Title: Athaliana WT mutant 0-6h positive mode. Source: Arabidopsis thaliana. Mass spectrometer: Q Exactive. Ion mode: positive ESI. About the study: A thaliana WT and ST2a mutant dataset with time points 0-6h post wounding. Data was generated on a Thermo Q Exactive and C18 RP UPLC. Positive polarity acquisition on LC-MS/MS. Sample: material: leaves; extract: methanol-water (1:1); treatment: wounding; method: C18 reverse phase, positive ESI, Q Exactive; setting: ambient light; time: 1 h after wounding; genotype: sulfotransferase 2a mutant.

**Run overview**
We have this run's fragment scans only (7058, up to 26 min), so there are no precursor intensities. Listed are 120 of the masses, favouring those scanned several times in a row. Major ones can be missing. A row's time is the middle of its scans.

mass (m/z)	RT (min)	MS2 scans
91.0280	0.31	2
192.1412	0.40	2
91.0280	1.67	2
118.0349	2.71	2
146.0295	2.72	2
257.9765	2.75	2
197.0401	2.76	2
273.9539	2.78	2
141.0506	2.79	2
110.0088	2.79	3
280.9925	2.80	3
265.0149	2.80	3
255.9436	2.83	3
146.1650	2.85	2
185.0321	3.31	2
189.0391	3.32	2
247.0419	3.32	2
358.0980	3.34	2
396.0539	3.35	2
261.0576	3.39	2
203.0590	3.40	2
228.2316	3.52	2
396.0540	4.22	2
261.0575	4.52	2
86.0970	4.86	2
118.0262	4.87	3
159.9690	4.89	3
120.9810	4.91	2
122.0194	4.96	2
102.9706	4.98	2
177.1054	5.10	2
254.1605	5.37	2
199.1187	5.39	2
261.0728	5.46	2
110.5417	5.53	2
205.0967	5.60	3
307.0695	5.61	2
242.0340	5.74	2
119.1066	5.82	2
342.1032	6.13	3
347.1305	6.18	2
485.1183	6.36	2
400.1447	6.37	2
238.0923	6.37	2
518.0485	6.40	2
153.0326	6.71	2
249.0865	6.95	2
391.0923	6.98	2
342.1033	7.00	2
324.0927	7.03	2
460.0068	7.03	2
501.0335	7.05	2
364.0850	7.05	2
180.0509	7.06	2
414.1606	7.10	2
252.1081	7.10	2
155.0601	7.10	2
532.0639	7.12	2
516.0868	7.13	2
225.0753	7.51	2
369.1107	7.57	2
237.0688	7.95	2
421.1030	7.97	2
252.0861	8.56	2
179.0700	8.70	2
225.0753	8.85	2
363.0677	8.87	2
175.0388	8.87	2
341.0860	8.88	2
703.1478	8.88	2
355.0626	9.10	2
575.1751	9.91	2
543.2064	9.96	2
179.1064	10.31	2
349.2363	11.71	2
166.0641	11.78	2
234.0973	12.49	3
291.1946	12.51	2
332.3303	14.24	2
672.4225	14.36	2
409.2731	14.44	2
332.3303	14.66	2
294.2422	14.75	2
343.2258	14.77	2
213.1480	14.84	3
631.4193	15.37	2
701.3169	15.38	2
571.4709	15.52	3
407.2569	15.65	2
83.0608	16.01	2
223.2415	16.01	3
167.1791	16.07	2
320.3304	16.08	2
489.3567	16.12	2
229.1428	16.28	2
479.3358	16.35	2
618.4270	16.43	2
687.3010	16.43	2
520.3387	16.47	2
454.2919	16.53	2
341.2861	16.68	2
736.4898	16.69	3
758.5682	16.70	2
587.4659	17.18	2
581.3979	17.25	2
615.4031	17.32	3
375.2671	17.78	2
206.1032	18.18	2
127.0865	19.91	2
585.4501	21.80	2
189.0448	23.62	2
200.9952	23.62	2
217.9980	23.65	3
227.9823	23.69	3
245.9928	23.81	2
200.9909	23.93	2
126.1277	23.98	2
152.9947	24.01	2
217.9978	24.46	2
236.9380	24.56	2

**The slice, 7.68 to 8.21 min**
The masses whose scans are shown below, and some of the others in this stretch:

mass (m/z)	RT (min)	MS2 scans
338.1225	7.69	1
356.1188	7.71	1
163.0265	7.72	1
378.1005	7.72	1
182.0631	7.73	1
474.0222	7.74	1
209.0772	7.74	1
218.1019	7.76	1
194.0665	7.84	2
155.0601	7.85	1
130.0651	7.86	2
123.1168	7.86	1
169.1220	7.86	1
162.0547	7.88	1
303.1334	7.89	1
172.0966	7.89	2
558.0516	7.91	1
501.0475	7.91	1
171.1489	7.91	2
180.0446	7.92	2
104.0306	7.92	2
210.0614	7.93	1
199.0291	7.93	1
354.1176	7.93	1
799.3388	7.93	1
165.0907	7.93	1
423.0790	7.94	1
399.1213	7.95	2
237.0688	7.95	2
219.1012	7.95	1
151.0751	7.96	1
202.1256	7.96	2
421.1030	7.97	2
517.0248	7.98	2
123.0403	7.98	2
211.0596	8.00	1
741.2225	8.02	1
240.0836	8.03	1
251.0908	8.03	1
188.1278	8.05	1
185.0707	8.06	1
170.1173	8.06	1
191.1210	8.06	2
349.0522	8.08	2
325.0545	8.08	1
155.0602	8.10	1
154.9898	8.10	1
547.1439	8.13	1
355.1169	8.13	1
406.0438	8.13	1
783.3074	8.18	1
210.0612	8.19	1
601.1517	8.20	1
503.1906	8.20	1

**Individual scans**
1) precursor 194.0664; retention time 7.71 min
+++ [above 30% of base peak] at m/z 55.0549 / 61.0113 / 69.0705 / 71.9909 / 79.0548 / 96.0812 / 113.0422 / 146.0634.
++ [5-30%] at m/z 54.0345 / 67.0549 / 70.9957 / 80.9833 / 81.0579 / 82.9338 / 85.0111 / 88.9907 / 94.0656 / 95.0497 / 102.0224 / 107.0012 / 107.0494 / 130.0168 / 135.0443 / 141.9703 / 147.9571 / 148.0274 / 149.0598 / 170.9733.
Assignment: Ion formula probably C7H16NOS2+.
Annotated peaks:
  m/z 146.0634 C6H12NOS+ loss of CH4S
  m/z 113.0422 C6H9S+
  m/z 96.0812 C6H10N+
  m/z 95.0497 C6H7O+
  m/z 94.0656 C6H8N+
  m/z 85.0111 C4H5S+
  m/z 80.9833 CH5S2+
  m/z 79.0548 C6H7+
  m/z 71.9909 C2H2NS+
  m/z 70.9957 C3H3S+
  m/z 69.0705 C5H9+
  m/z 67.0549 C5H7+
  m/z 61.0113 C2H5S+
  m/z 55.0549 C4H7+
  m/z 54.0345 C3H4N+
Ranked candidates for C7H15NOS2 [M+H]+:
  N-hydroxy-6-methylsulfanylhexanethioamide, CSCCCCCC(=S)NO, p=0.06
  CSCCCCCC(=N)SO (in silico), p=0.06
  none of these, p=0.88

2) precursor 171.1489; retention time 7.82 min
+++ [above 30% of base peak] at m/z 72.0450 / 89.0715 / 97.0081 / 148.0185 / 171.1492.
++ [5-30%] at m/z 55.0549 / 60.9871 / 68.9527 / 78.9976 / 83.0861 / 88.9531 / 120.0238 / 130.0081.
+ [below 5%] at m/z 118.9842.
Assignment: C9H19N2O+; most likely C9H18N2O as [M+H]+. No structure assigned. Much of the strong signal is not assigned to this ion.

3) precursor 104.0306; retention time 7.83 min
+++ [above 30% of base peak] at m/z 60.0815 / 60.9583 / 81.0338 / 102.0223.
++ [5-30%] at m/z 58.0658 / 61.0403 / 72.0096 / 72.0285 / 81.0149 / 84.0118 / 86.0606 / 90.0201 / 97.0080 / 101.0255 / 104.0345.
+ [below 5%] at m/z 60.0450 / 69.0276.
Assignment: No confident match or formula.

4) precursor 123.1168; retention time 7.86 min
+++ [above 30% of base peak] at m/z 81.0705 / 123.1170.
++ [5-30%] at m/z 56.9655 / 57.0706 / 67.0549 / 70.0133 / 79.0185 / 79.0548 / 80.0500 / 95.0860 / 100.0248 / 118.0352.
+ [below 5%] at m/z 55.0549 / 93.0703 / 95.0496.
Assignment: The ion is C9H15+.
Annotated peaks:
  m/z 123.1170 precursor
  m/z 95.0860 C7H11+ loss of C2H4
  m/z 81.0705 C6H9+ loss of C3H6
  m/z 79.0548 C6H7+ loss of C3H8
  m/z 67.0549 C5H7+ loss of C4H8
  m/z 57.0706 C4H9+ loss of C5H6
  m/z 55.0549 C4H7+ loss of C5H8

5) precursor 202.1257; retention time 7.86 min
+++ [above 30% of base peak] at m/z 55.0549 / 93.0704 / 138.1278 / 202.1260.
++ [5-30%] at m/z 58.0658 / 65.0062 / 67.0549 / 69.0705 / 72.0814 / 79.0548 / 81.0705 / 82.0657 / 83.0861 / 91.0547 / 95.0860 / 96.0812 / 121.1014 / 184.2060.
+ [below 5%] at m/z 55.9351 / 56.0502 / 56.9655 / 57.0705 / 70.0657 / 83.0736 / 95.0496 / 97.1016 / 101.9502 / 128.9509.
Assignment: Tentatively 9-methanesulfinylnonanenitrile, C[S+]([O-])CCCCCCCCC#N (C10H19NOS, [M+H]+). Class: Sulfoxides.
Annotated peaks:
  m/z 202.1260 precursor
  m/z 138.1278 C9H16N+ loss of CH4OS
  m/z 121.1014 C9H13+
  m/z 97.1016 C7H13+
  m/z 96.0812 C6H10N+
  m/z 95.0860 C7H11+
  m/z 95.0496 C6H7O+
  m/z 93.0704 C7H9+
  m/z 91.0547 C7H7+
  m/z 83.0861 C6H11+
  m/z 82.0657 C5H8N+
  m/z 81.0705 C6H9+
  m/z 79.0548 C6H7+
  m/z 72.0814 C4H10N+
  m/z 70.0657 C4H8N+
  m/z 69.0705 C5H9+
  m/z 67.0549 C5H7+
  m/z 65.0062 CH5OS+
  m/z 58.0658 C3H8N+
  m/z 57.0705 C4H9+
  m/z 56.0502 C3H6N+
  m/z 55.0549 C4H7+
Ranked candidates for C10H19NOS [M+H]+:
  9-methanesulfinylnonanenitrile, C[S+]([O-])CCCCCCCCC#N, p=0.65
  none of these, p=0.35

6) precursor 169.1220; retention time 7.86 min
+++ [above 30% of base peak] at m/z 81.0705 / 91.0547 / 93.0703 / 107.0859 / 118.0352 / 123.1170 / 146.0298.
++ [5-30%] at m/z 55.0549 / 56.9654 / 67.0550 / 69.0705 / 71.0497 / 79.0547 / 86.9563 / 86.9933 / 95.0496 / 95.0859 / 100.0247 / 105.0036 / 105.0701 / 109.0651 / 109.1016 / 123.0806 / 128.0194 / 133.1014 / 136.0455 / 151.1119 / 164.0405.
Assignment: C10H17O2+; most likely C10H16O2 as [M+H]+. No structure assigned.
Annotated peaks:
  m/z 151.1119 C10H15O+ loss of H2O
  m/z 133.1014 C10H13+ loss of 2 H2O
  m/z 123.1170 C9H15+ loss of CH2O2
  m/z 123.0806 C8H11O+ loss of C2H6O
  m/z 109.1016 C8H13+ loss of C2H4O2
  m/z 109.0651 C7H9O+ loss of C3H8O
  m/z 107.0859 C8H11+ loss of C2H6O2
  m/z 105.0701 C8H9+
  m/z 95.0859 C7H11+ loss of C3H6O2
  m/z 95.0496 C6H7O+ loss of C4H10O
  m/z 93.0703 C7H9+ loss of C3H8O2
  m/z 91.0547 C7H7+
  m/z 81.0705 C6H9+ loss of C4H8O2
  m/z 79.0547 C6H7+ loss of C4H10O2
  m/z 71.0497 C4H7O+ loss of C6H10O
  m/z 69.0705 C5H9+
  m/z 67.0550 C5H7+
  m/z 55.0549 C4H7+

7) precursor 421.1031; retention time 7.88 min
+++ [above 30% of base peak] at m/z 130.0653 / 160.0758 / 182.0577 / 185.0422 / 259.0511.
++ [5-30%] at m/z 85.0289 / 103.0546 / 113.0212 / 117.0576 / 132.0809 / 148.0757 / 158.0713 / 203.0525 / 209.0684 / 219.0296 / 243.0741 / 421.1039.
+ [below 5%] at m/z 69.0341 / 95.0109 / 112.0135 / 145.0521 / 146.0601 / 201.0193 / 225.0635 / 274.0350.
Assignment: [M+Na]+ of C17H22N2O7S; a weak lead is COc1cccc2[nH]cc(CC(=NO)SC3OC(CO)C(O)C(O)C3O)c12 or something close to it.
Annotated peaks:
  m/z 421.1039 precursor
  m/z 259.0511 C11H12N2NaO2S+
  m/z 243.0741 C11H12N2NaO3+
  m/z 209.0684 C11H10N2NaO+
  m/z 182.0577 C10H9NNaO+
  m/z 160.0758 C10H10NO+
  m/z 148.0757 C9H10NO+
  m/z 146.0601 C9H8NO+
  m/z 132.0809 C9H10N+
  m/z 130.0653 C9H8N+
  m/z 113.0212 C3H6NaO3+
  m/z 103.0546 C8H7+
  m/z 85.0289 C4H5O2+
  m/z 69.0341 C4H5O+
Ranked candidates for C17H22N2O7S [M+Na]+:
  COc1cccc2[nH]cc(CC(=NO)SC3OC(CO)C(O)C(O)C3O)c12, p=0.22
  COn1cc(CC(=NO)SC2OC(CO)C(O)C(O)C2O)c2ccccc21 (in silico), p=0.04
  none of these, p=0.74

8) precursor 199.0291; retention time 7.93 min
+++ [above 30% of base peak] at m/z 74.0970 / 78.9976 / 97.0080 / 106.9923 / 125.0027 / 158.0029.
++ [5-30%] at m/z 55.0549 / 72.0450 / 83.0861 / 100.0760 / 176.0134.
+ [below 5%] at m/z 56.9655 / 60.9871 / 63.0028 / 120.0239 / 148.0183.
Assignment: Low-mass fragments fit 72.0450 C3H6NO+, 55.0549 C4H7+.

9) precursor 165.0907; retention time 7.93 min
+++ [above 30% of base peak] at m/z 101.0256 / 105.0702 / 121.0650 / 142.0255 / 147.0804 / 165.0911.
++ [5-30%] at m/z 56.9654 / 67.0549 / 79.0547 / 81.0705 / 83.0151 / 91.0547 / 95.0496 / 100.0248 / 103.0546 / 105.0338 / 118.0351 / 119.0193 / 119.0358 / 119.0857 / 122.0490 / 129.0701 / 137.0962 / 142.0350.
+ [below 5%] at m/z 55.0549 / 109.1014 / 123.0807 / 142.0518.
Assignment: The ion is C10H13O2+. Possibly formed in the source.
Annotated peaks:
  m/z 165.0911 precursor
  m/z 147.0804 C10H11O+ loss of H2O
  m/z 137.0962 C9H13O+ loss of CO
  m/z 129.0701 C10H9+ loss of 2 H2O
  m/z 121.0650 C8H9O+ loss of C2H4O
  m/z 119.0857 C9H11+ loss of CH2O2
  m/z 105.0702 C8H9+ loss of C2H4O2
  m/z 105.0338 C7H5O+ loss of C3H8O
  m/z 103.0546 C8H7+ loss of C2H6O2
  m/z 95.0496 C6H7O+ loss of C4H6O
  m/z 91.0547 C7H7+ loss of C3H6O2
  m/z 81.0705 C6H9+ loss of C4H4O2
  m/z 79.0547 C6H7+ loss of C4H6O2
  m/z 67.0549 C5H7+ loss of C5H6O2
  m/z 55.0549 C4H7+

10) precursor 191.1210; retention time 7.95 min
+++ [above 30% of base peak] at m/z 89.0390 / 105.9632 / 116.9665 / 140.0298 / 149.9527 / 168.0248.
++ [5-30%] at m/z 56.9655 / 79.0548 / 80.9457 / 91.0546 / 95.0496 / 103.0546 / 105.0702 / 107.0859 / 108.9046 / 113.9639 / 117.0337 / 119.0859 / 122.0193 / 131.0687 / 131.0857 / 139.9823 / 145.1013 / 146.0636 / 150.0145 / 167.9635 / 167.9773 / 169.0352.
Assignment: Ion formula probably C8H19N2OS+. This ion alone may not settle the call. Much of the strong signal is not assigned to this ion.

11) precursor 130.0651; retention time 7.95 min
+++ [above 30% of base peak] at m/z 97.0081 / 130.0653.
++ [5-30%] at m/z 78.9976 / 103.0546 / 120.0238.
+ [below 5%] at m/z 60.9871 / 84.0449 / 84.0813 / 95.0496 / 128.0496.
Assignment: The ion is C9H8N+.

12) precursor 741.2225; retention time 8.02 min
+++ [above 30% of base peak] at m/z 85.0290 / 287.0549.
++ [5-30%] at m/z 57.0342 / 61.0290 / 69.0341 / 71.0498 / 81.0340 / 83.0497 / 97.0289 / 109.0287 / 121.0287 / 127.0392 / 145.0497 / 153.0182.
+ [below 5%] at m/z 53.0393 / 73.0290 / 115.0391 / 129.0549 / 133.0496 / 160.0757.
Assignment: C33H40O19, [M+H]+: Clitorin or an isomer (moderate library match). CC1OC(OCC2OC(Oc3c(-c4ccc(O)cc4)oc4cc(O)cc(O)c4c3=O)C(OC3OC(C)C(O)C(O)C3O)C(O)C2O)C(O)C(O)C1O The spectrum does not separate it from Grosvenorine (CC1OC(Oc2c(-c3ccc(O)cc3)oc3cc(OC4OC(C)C(O)C(O)C4OC4OC(CO)C(O)C(O)C4O)cc(O)c3c2=O)C(O)C(O)C1O).
Annotated peaks:
  m/z 287.0549 C15H11O6+
  m/z 153.0182 C7H5O4+
  m/z 121.0287 C7H5O2+
  m/z 109.0287 C6H5O2+
  m/z 97.0289 C5H5O2+
  m/z 85.0290 C4H5O2+
  m/z 83.0497 C5H7O+
  m/z 73.0290 C3H5O2+
  m/z 71.0498 C4H7O+
  m/z 69.0341 C4H5O+
  m/z 61.0290 C2H5O2+
  m/z 57.0342 C3H5O+

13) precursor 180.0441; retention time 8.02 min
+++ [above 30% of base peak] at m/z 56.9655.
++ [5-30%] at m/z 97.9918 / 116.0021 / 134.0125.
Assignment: Reads as calcium adduct ion (CaC6H10N3O+).

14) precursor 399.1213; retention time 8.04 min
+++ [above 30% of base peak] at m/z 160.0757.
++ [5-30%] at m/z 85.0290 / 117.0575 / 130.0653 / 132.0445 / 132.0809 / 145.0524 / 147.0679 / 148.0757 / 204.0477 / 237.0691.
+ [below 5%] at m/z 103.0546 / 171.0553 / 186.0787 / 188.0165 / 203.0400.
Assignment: Comes out with scan 7, and the two masses fit one molecule, C17H22N2O7S, as [M+Na]+ there and [M+H]+ here. [M+H]+ of C17H22N2O7S; a weak lead is COc1cccc2[nH]cc(CC(=NO)SC3OC(CO)C(O)C(O)C3O)c12 or something close to it.
Annotated peaks:
  m/z 237.0691 C11H13N2O2S+
  m/z 204.0477 C11H10NOS+
  m/z 160.0757 C10H10NO+
  m/z 148.0757 C9H10NO+
  m/z 147.0679 C9H9NO+•
  m/z 132.0809 C9H10N+
  m/z 132.0445 C8H6NO+
  m/z 130.0653 C9H8N+
  m/z 103.0546 C8H7+
  m/z 85.0290 C4H5O2+
Ranked candidates for C17H22N2O7S [M+H]+:
  COc1cccc2[nH]cc(CC(=NO)SC3OC(CO)C(O)C(O)C3O)c12, p=0.26
  COc1cccc2[nH]cc(CC(S)=NOC3OC(CO)C(O)C(O)C3O)c12 (in silico), p=0.04
  none of these, p=0.70

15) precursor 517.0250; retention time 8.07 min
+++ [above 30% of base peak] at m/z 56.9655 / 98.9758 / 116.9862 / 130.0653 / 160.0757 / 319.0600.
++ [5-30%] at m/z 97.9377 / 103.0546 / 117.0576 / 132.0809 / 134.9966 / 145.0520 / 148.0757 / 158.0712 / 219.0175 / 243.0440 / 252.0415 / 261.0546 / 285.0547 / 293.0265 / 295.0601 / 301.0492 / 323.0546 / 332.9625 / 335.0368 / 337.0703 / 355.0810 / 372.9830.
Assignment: Reads as calcium adduct ion (CaC17H16N3O12Na+).

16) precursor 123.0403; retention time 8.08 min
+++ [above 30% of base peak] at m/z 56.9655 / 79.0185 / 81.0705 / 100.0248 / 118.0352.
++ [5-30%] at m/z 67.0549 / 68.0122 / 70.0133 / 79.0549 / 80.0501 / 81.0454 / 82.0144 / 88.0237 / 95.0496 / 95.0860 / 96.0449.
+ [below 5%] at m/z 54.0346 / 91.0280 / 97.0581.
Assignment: Unknown.

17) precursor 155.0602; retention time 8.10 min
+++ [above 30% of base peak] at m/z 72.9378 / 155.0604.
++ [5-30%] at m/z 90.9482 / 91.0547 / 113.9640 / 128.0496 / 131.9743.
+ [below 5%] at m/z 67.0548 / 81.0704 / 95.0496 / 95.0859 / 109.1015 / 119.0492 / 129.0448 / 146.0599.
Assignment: Ion formula probably C10H7N2+. This spectrum alone may not be enough to confirm it.

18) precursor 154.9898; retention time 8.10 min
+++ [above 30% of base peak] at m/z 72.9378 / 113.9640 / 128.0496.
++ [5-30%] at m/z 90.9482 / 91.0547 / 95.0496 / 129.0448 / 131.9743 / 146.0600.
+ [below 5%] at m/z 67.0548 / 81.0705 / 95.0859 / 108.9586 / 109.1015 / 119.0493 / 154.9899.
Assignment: Likely inorganic or metal-containing ion.

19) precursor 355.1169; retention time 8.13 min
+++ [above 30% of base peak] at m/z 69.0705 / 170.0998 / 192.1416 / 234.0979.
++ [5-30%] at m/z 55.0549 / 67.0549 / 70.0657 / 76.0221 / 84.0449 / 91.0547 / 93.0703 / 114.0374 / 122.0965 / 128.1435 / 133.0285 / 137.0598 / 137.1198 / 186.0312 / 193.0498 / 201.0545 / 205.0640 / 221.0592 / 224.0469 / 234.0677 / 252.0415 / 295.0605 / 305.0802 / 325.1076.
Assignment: Ion formula probably C20H19O6+.

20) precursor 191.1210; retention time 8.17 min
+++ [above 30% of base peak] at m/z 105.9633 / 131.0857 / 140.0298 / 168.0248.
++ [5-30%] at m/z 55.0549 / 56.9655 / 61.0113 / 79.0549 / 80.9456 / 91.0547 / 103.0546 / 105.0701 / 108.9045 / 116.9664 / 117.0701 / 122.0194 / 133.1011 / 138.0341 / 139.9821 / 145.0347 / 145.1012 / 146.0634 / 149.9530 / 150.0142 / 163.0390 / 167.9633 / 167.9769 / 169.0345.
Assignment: Ion formula probably C8H19N2OS+. This ion alone may not settle the call. Much of the strong signal is not assigned to this ion.

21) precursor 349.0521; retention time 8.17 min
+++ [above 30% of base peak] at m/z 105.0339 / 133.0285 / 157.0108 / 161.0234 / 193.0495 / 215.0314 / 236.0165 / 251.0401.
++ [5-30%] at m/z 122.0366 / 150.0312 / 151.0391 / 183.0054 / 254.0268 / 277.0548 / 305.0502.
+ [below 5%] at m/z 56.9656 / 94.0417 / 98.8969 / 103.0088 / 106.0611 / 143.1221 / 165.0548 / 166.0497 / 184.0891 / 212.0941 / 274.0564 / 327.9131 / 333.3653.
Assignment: [M+Na]+ of C14H14O9; a weak lead is COc1cc(C=CC(=O)OC(CC(=O)O)C(=O)O)cc(O)c1O or something close to it. Class: Cinnamic acids and derivatives.
Annotated peaks:
  m/z 251.0401 C8H11O9+ loss of C6H3Na
  m/z 236.0165 C7H8O9+•
  m/z 215.0314 C10H8NaO4+
  m/z 193.0495 C10H9O4+
  m/z 165.0548 C9H9O3+
  m/z 161.0234 C9H5O3+
  m/z 157.0108 C4H6NaO5+
  m/z 151.0391 C8H7O3+
  m/z 133.0285 C8H5O2+
  m/z 105.0339 C7H5O+
Ranked candidates for C14H14O9 [M+Na]+:
  COc1cc(C=CC(=O)OC(CC(=O)O)C(=O)O)cc(O)c1O, p=0.19
  none of these, p=0.81

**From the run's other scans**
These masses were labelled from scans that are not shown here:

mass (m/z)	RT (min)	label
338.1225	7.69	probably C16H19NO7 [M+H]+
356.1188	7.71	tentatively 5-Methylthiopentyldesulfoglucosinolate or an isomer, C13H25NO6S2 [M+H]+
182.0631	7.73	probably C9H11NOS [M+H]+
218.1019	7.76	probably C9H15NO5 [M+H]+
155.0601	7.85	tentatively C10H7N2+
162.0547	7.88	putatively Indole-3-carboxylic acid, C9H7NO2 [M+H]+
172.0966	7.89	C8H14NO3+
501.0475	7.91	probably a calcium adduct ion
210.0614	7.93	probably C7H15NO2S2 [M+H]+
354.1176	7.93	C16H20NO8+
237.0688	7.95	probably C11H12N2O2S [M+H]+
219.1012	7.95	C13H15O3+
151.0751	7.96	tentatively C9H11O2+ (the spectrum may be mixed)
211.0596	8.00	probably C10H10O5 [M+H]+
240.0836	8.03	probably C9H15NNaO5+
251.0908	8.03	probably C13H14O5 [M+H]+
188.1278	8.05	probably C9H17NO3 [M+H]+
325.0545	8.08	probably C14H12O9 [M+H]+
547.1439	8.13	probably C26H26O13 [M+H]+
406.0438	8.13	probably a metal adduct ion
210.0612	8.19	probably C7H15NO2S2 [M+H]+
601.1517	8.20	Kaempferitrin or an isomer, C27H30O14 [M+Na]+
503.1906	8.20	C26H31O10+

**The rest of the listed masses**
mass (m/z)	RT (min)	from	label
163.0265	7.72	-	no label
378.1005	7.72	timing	probably [M+Na]+ of the molecule that gives 356.1188 (tentatively 5-Methylthiopentyldesulfoglucosinolate or an isomer)
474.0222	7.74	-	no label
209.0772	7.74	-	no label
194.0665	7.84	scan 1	tentatively C7H16NOS2+
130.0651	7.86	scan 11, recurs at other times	probably C9H8N+ (perhaps background, or a peak's tail)
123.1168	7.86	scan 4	C9H15+
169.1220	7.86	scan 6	probably C10H16O2 [M+H]+
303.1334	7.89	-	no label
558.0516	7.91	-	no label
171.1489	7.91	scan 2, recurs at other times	probably C9H18N2O [M+H]+ (the spectrum may be mixed) (perhaps background, or a peak's tail)
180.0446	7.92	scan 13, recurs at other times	probably a calcium adduct ion (perhaps background, or a peak's tail)
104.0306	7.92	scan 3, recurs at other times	no label (perhaps background, or a peak's tail)
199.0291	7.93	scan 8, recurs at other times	no label (perhaps background, or a peak's tail)
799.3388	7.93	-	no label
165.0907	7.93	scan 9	C10H13O2+
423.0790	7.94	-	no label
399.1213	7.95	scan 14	tentatively COc1cccc2[nH]cc(CC(=NO)SC3OC(CO)C(O)C(O)C3O)c12 or an isomer, C17H22N2O7S [M+H]+
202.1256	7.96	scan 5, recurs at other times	tentatively 9-methanesulfinylnonanenitrile, C10H19NOS [M+H]+ (perhaps background, or a peak's tail)
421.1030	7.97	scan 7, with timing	probably [M+Na]+ of the molecule that gives 399.1213 (C17H22N2O7S)
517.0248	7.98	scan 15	probably a calcium adduct ion
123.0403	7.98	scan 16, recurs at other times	no label (perhaps background, or a peak's tail)
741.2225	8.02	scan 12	tentatively Clitorin or an isomer, C33H40O19 [M+H]+
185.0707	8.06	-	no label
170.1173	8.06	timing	probably [M+H-H2O]+ of the molecule that gives 188.1278 (C9H17NO3)
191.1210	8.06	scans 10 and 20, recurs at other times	tentatively C8H19N2OS+ (the spectrum may be mixed) (perhaps background, or a peak's tail)
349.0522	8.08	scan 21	tentatively COc1cc(C=CC(=O)OC(CC(=O)O)C(=O)O)cc(O)c1O or an isomer, C14H14O9 [M+Na]+
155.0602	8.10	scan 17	tentatively C10H7N2+
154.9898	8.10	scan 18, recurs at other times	probably an inorganic or metal-containing ion (perhaps background, or a peak's tail)
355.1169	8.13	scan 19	tentatively C20H19O6+
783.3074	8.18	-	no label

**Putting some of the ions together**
- At 7.71 min, 2 masses probably come from one molecule, tentatively 5-Methylthiopentyldesulfoglucosinolate or an isomer (C13H25NO6S2): 356.1188 [M+H]+ and 378.1005 [M+Na]+.
- At 7.95 min, 2 masses probably come from one molecule, tentatively COc1cccc2[nH]cc(CC(=NO)SC3OC(CO)C(O)C(O)C3O)c12 or an isomer (C17H22N2O7S): 399.1213 [M+H]+ and 421.1030 [M+Na]+.
- At 8.05 min, 2 masses probably come from one molecule, C9H17NO3: 188.1278 [M+H]+ and 170.1173 [M+H-H2O]+.